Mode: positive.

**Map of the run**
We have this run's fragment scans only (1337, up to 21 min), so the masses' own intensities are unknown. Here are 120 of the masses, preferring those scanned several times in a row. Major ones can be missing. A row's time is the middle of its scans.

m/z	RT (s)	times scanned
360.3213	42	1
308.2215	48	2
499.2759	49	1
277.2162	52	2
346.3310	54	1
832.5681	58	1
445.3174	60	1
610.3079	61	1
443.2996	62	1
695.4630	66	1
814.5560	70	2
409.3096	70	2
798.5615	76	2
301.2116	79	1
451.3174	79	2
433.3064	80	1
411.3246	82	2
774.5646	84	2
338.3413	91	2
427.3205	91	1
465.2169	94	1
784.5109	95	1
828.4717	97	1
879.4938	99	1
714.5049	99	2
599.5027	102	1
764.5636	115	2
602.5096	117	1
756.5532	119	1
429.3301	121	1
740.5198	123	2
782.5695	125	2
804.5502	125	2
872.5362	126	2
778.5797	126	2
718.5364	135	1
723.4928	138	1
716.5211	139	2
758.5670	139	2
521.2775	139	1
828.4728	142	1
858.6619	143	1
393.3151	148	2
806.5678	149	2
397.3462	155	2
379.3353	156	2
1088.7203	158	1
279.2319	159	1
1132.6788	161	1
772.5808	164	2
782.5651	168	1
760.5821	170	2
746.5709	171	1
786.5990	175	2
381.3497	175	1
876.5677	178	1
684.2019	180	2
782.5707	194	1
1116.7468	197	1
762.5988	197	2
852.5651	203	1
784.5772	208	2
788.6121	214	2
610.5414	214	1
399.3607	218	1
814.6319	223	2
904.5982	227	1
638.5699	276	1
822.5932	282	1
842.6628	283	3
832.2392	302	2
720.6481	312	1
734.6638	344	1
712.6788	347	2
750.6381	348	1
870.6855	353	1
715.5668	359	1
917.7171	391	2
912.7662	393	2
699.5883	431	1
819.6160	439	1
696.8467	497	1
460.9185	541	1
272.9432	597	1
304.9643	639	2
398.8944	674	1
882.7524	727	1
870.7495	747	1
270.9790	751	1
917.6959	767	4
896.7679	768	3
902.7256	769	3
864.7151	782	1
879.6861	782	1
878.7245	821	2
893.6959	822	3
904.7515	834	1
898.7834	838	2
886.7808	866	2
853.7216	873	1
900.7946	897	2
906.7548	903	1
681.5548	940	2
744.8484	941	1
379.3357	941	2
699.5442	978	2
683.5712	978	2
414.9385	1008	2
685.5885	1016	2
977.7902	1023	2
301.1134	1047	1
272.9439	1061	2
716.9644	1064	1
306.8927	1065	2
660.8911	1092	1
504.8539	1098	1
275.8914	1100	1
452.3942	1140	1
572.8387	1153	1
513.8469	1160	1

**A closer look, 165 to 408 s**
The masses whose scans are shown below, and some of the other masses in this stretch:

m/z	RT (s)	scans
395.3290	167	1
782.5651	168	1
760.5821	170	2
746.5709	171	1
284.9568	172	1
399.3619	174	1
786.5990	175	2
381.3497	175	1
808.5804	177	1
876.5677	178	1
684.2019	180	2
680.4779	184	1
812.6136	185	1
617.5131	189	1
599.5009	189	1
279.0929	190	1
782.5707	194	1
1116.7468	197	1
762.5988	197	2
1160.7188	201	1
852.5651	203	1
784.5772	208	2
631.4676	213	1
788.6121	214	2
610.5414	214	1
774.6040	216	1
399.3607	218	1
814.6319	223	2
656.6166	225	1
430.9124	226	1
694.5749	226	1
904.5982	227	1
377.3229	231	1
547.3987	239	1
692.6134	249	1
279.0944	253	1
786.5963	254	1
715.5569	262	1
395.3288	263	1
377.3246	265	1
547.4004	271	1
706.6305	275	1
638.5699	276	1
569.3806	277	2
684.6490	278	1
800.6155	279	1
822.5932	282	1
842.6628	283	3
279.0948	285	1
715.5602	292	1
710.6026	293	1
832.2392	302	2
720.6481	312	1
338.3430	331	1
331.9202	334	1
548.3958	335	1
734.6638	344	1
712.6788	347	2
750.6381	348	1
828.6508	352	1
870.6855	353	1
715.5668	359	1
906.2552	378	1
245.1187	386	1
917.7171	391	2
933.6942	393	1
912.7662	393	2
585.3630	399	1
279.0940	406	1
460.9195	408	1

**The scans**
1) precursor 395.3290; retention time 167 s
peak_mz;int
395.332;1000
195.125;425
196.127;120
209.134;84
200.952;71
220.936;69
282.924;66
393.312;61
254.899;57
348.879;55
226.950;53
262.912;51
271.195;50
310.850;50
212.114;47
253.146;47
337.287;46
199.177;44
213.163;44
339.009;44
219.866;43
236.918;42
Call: Formula candidates: C23H43N2O3+, score 0.17. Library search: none.

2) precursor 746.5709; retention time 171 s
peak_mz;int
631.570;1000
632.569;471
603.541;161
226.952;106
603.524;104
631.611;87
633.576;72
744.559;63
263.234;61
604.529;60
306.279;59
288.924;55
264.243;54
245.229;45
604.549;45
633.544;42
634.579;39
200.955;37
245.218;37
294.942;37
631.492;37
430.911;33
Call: Tentative composition C41H81NO8P+.
Fragment ions: m/z 245.229 C18H29+; m/z 306.279 C20H36NO+

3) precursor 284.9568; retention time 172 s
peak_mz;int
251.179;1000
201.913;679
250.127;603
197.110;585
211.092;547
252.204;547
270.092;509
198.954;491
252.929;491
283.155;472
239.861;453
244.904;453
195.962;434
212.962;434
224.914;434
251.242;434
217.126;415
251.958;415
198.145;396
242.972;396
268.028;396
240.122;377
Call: Neutral losses: CH4O to 252.929, C3H2O3 to 198.954. No formula scored well. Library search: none.

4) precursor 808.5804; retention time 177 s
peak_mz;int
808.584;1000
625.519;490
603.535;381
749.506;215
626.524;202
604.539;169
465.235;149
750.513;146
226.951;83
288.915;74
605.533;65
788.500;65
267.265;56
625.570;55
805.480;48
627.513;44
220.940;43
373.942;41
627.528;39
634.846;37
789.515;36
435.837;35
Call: Neutral losses: C3H9N to 749.506. No formula scored well. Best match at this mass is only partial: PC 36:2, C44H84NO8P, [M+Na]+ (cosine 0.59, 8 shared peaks).

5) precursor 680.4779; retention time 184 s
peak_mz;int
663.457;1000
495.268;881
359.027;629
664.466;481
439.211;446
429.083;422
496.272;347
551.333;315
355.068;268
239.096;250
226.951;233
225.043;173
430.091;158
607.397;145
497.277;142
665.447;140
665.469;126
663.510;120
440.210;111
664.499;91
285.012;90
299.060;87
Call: Tentatively Tris(2,4-di-tert-butylphenyl)phosphate, CC(C)(C)c1ccc(OP(=O)(Oc2ccc(C(C)(C)C)cc2C(C)(C)C)Oc2ccc(C(C)(C)C)cc2C(C)(C)C)c(C(C)(C)C)c1 (C42H63O4P, [M+NH4]+). This scan alone may not settle the call.
Fragment ions: m/z 495.268 C30H40O4P+; m/z 551.333 C34H48O4P+; m/z 607.397 C38H56O4P+ (loss of C4H11N); m/z 663.457 C42H64O4P+ (loss of NH3)
Structure candidates for C42H63O4P [M+NH4]+, most likely first: Tris(2,4-di-tert-butylphenyl)phosphate, CC(C)(C)c1ccc(OP(=O)(Oc2ccc(C(C)(C)C)cc2C(C)(C)C)Oc2ccc(C(C)(C)C)cc2C(C)(C)C)c(C(C)(C)C)c1: 0.67; something else: 0.33

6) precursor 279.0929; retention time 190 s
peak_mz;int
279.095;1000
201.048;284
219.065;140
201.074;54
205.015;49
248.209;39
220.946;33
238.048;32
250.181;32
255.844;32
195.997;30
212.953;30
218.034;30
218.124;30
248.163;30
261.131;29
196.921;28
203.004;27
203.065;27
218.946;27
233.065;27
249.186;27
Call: Tentatively Triphenylphosphine oxide, O=P(c1ccccc1)(c1ccccc1)c1ccccc1 (C18H15OP, [M+H]+).

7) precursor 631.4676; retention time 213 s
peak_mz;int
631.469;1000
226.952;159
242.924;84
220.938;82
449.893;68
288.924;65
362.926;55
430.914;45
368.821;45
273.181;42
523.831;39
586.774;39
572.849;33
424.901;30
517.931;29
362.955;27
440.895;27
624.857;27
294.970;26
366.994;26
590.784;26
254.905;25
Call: Tentative composition C37H68KO5+. This ion alone may not settle the call.

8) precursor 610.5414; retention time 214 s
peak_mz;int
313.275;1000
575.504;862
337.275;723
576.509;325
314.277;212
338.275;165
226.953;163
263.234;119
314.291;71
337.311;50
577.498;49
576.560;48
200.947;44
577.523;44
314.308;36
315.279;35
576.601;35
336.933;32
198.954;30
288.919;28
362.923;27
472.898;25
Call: Ion C37H72NO5+, likely [M+NH4]+ of C37H68O5; structure open. Class: Glycerolipids.
Fragment ions: m/z 313.275 C19H37O3+; m/z 337.275 C21H37O3+; m/z 337.311 C22H41O2+; m/z 575.504 C37H67O4+ (loss of H2O + NH3)

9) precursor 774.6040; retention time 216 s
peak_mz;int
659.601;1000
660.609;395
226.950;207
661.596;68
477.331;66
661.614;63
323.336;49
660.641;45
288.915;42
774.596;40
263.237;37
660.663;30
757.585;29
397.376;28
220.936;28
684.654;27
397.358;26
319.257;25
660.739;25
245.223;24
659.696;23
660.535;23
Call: Tentative composition C43H85NO8P+. Class: Glycerophospholipids.
Fragment ions: m/z 477.331 C25H50O6P+; m/z 774.596 precursor

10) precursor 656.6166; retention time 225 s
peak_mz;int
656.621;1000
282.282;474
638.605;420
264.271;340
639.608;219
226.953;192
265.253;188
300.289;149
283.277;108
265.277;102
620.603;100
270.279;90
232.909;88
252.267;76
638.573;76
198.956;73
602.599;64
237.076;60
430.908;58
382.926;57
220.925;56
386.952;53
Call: Neutral losses: H2O to 638.605. Formula candidates: C42H78N3O2+, score 0.72. If right, neutral C42H77N3O2, [M+H]+. Assuming C42H78N3O2+: assigned ions: 638.605 C42H76N3O+, 602.599 C39H76N3O+, 300.289 C18H38NO2+, 283.277 C17H35N2O+, 282.282 C18H36NO+, 270.279 C17H36NO+, 265.253 C18H33O+, 264.271 C18H34N+, 252.267 C17H34N+. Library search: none.

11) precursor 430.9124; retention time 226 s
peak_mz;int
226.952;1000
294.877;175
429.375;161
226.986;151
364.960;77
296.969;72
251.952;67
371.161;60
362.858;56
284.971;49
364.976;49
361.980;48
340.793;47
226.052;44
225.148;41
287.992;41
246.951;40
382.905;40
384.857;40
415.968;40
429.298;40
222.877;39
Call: Formula candidates: C16H10BrCl2O5+, score 0.15. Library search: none.

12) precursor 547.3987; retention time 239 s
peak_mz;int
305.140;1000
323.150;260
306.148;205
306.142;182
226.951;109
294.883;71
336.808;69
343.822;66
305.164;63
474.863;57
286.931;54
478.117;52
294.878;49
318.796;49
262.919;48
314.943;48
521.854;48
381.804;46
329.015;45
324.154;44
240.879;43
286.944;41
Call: No formula scored well. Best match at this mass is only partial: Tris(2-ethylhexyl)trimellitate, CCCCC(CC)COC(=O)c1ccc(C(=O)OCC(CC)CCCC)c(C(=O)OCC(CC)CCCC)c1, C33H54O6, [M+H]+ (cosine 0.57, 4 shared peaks).

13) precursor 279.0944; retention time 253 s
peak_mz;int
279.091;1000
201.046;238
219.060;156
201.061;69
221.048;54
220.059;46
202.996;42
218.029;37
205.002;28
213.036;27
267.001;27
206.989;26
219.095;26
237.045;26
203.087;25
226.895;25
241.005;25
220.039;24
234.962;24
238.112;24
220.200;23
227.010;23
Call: Tentatively Triphenylphosphine oxide, O=P(c1ccccc1)(c1ccccc1)c1ccccc1 (C18H15OP, [M+H]+).

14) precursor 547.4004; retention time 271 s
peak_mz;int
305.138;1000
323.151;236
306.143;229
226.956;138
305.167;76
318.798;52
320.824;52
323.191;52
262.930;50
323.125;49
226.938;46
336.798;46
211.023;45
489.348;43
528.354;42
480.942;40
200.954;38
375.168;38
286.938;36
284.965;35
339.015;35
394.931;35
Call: Ion C33H55O6+, likely [M+H]+ of C33H54O6; structure open.
Fragment ions: m/z 211.023 C9H7O6+; m/z 305.138 C17H21O5+; m/z 323.151 C17H23O6+
Structure candidates for C33H54O6 [M+H]+, most likely first: Tris(2-ethylhexyl)trimellitate, CCCCC(CC)COC(=O)c1ccc(C(=O)OCC(CC)CCCC)c(C(=O)OCC(CC)CCCC)c1: 0.43; trioctyl benzene-1,2,4-tricarboxylate, CCCCCCCCOC(=O)c1ccc(C(=O)OCCCCCCCC)c(C(=O)OCCCCCCCC)c1: 0.11; tris(2-methylheptyl) benzene-1,2,4-tricarboxylate, CCCCCC(C)COC(=O)c1ccc(C(=O)OCC(C)CCCCC)c(C(=O)OCC(C)CCCCC)c1: 0.06; something else: 0.40

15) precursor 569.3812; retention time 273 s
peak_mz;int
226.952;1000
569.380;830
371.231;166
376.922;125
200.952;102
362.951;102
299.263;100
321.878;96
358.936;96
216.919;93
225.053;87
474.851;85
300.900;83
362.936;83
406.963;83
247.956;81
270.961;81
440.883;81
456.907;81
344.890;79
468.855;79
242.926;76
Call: Tentative composition C33H54NaO6+. This ion alone may not settle the call. Some main peaks are unassigned, so the spectrum may be mixed.

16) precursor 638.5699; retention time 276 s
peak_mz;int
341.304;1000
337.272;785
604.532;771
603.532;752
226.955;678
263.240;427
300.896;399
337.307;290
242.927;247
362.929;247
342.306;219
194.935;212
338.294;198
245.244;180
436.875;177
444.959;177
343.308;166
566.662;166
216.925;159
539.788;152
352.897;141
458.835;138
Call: Neutral losses: H2O + NH3 to 603.532. No formula scored well. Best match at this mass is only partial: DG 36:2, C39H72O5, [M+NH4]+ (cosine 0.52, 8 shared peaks).

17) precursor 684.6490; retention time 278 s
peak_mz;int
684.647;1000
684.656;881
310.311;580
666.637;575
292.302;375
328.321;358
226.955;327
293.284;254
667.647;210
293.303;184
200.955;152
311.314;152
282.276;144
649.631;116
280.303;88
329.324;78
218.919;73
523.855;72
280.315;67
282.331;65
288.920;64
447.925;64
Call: Neutral losses: H2O to 666.637. Formula candidates: C42H86NO5+, score 0.62. If right, neutral C42H85NO5, [M+H]+. Assuming C42H86NO5+: peaks explained: 666.637 C42H84NO4+, 328.321 C20H42NO2+, 310.311 C20H40NO+, 293.284 C20H37O+, 292.302 C20H38N+, 282.276 C18H36NO+, 280.303 C19H38N+. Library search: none.

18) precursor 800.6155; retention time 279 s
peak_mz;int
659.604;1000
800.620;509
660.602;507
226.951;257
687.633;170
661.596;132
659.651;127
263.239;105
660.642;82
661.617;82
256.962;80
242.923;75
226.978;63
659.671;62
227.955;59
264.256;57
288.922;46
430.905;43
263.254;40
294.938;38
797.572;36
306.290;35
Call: Tentative composition C45H87NO8P+.
Fragment ions: m/z 263.239 C18H31O+; m/z 659.604 C43H79O4+; m/z 660.602 C39H83NO4P+; m/z 661.617 C43H81O4+; m/z 800.620 precursor

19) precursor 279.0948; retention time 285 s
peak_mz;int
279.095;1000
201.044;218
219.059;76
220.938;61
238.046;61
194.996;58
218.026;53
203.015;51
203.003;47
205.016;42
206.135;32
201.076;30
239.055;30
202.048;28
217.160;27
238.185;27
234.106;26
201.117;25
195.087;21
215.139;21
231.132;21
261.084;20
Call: Neutral losses: C6H6 to 201.044. Formula candidates: C12H15N4O2S+, score 0.13. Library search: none.

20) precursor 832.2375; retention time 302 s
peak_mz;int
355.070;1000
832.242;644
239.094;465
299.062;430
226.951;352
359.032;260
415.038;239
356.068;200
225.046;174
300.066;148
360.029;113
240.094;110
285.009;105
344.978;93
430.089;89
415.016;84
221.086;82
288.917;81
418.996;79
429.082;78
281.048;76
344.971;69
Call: Likely siloxane background ion.

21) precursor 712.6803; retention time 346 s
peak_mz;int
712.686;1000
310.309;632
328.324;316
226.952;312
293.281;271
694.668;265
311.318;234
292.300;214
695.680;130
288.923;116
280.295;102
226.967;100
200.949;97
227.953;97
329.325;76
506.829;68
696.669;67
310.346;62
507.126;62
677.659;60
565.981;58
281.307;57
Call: Tentative composition C44H90NO5+. Class: Sphingolipids.
Fragment ions: m/z 292.300 C20H38N+; m/z 293.281 C20H37O+; m/z 310.309 C20H40NO+; m/z 310.346 C21H44N+; m/z 328.324 C20H42NO2+; m/z 694.668 C44H88NO4+ (loss of H2O); m/z 712.686 precursor

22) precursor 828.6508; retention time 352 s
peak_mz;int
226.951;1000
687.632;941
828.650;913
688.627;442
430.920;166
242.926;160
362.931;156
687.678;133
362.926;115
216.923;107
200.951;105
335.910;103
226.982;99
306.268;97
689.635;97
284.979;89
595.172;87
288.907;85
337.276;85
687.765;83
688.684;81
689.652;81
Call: PE 42:2, C47H90NO8P, [M+H]+; phosphatidylethanolamine by its class-specific fragments. Sum composition; the individual chains are not resolved.
Fragment ions: m/z 687.632 C45H83O4+; m/z 688.627 C44H82NO4+; m/z 828.650 precursor

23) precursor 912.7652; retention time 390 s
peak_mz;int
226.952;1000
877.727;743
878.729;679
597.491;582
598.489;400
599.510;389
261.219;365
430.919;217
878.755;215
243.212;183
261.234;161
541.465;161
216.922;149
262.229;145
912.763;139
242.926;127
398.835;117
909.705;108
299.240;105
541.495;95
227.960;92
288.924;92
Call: Tentative composition C57H102NO7+. This scan alone may not settle the call.
Fragment ions: m/z 243.212 C18H27+; m/z 261.219 C18H29O+; m/z 299.240 C21H31O+; m/z 541.465 C36H61O3+; m/z 541.495 C37H65O2+; m/z 597.491 C39H65O4+; m/z 598.489 C38H64NO4+; m/z 599.510 C39H67O4+; m/z 877.727 C57H97O6+ (loss of H2O + NH3); m/z 878.729 C56H96NO6+; m/z 912.763 precursor

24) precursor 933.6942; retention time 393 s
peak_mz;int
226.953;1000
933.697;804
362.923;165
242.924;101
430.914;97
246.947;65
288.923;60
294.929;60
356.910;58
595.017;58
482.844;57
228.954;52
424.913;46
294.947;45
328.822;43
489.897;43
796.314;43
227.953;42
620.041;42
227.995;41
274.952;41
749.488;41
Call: Tentative composition C57H98KO7+. This ion alone may not settle the call. Some main peaks are unassigned, so the spectrum may be mixed.

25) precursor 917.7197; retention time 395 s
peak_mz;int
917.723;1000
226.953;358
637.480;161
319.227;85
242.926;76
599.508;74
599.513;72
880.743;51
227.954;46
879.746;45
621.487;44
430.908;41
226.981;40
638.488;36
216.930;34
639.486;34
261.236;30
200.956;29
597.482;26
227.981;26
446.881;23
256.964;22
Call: Tentative composition C57H98NaO7+. This ion alone may not settle the call.

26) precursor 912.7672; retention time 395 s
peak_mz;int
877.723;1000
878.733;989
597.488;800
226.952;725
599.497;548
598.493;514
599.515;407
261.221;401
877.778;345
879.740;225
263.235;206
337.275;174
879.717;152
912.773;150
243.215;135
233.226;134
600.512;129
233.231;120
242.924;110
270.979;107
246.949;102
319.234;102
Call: Tentative composition C57H102NO7+.
Fragment ions: m/z 233.226 C17H29+; m/z 261.221 C18H29O+; m/z 263.235 C18H31O+; m/z 337.275 C21H37O3+; m/z 597.488 C39H65O4+; m/z 599.497 C39H67O4+; m/z 877.723 C57H97O6+ (loss of H2O + NH3); m/z 912.773 precursor

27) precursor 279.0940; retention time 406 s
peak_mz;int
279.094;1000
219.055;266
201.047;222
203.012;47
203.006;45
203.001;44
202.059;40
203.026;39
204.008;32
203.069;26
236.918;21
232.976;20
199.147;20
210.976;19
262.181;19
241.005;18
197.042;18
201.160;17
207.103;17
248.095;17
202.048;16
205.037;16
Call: Tentative composition C18H16OP+.

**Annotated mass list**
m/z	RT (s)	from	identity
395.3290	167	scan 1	unknown
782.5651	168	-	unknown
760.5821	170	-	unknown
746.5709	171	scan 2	tentatively C41H81NO8P+
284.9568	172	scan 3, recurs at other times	unknown (perhaps background, or a peak's tail)
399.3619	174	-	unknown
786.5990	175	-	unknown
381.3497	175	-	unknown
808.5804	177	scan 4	unknown
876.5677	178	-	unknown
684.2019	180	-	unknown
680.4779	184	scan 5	tentatively Tris(2,4-di-tert-butylphenyl)phosphate, C42H63O4P [M+NH4]+, usually a lab contaminant
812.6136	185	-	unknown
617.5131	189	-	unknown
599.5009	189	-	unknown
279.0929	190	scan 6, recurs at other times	tentatively Triphenylphosphine oxide, C18H15OP [M+H]+, usually a lab contaminant (perhaps background, or a peak's tail)
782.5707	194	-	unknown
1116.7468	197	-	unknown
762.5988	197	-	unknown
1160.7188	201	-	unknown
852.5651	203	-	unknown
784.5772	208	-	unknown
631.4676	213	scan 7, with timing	probably [M+K]+ of the molecule that gives 610.5414 (C37H68O5)
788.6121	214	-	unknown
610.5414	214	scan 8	probably C37H68O5 [M+NH4]+
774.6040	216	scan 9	tentatively C43H85NO8P+
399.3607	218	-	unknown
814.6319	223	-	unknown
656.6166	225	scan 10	unknown
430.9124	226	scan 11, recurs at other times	unknown (perhaps background, or a peak's tail)
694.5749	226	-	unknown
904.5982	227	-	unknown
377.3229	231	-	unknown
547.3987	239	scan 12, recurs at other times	unknown (perhaps background, or a peak's tail)
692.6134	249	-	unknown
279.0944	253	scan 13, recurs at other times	tentatively Triphenylphosphine oxide, C18H15OP [M+H]+, usually a lab contaminant (perhaps background, or a peak's tail)
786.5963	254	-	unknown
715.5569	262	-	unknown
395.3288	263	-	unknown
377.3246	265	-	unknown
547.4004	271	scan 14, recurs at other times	probably C33H54O6 [M+H]+ (perhaps background, or a peak's tail)
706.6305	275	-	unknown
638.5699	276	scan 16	unknown
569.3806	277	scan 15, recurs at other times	tentatively C33H54NaO6+ (the spectrum may be mixed) (perhaps background, or a peak's tail)
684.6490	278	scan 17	unknown
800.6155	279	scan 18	tentatively C45H87NO8P+
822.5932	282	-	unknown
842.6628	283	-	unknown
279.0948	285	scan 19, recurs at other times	unknown (perhaps background, or a peak's tail)
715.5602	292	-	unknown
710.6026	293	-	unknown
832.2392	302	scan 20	probably a siloxane background ion
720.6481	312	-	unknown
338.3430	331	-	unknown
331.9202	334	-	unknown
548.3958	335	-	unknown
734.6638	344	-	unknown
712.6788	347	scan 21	tentatively C44H90NO5+
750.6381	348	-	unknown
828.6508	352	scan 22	PE 42:2, C47H90NO8P [M+H]+
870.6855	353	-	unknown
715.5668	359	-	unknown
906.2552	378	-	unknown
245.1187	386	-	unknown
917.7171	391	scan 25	tentatively C57H98NaO7+
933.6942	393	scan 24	tentatively C57H98KO7+ (the spectrum may be mixed)
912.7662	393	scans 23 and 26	tentatively C57H102NO7+
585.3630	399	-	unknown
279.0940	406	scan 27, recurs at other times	tentatively C18H16OP+ (perhaps background, or a peak's tail)
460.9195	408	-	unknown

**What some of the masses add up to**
- At 214 s, 2 masses probably come from one molecule, C37H68O5: 610.5414 [M+NH4]+ and 631.4676 [M+K]+.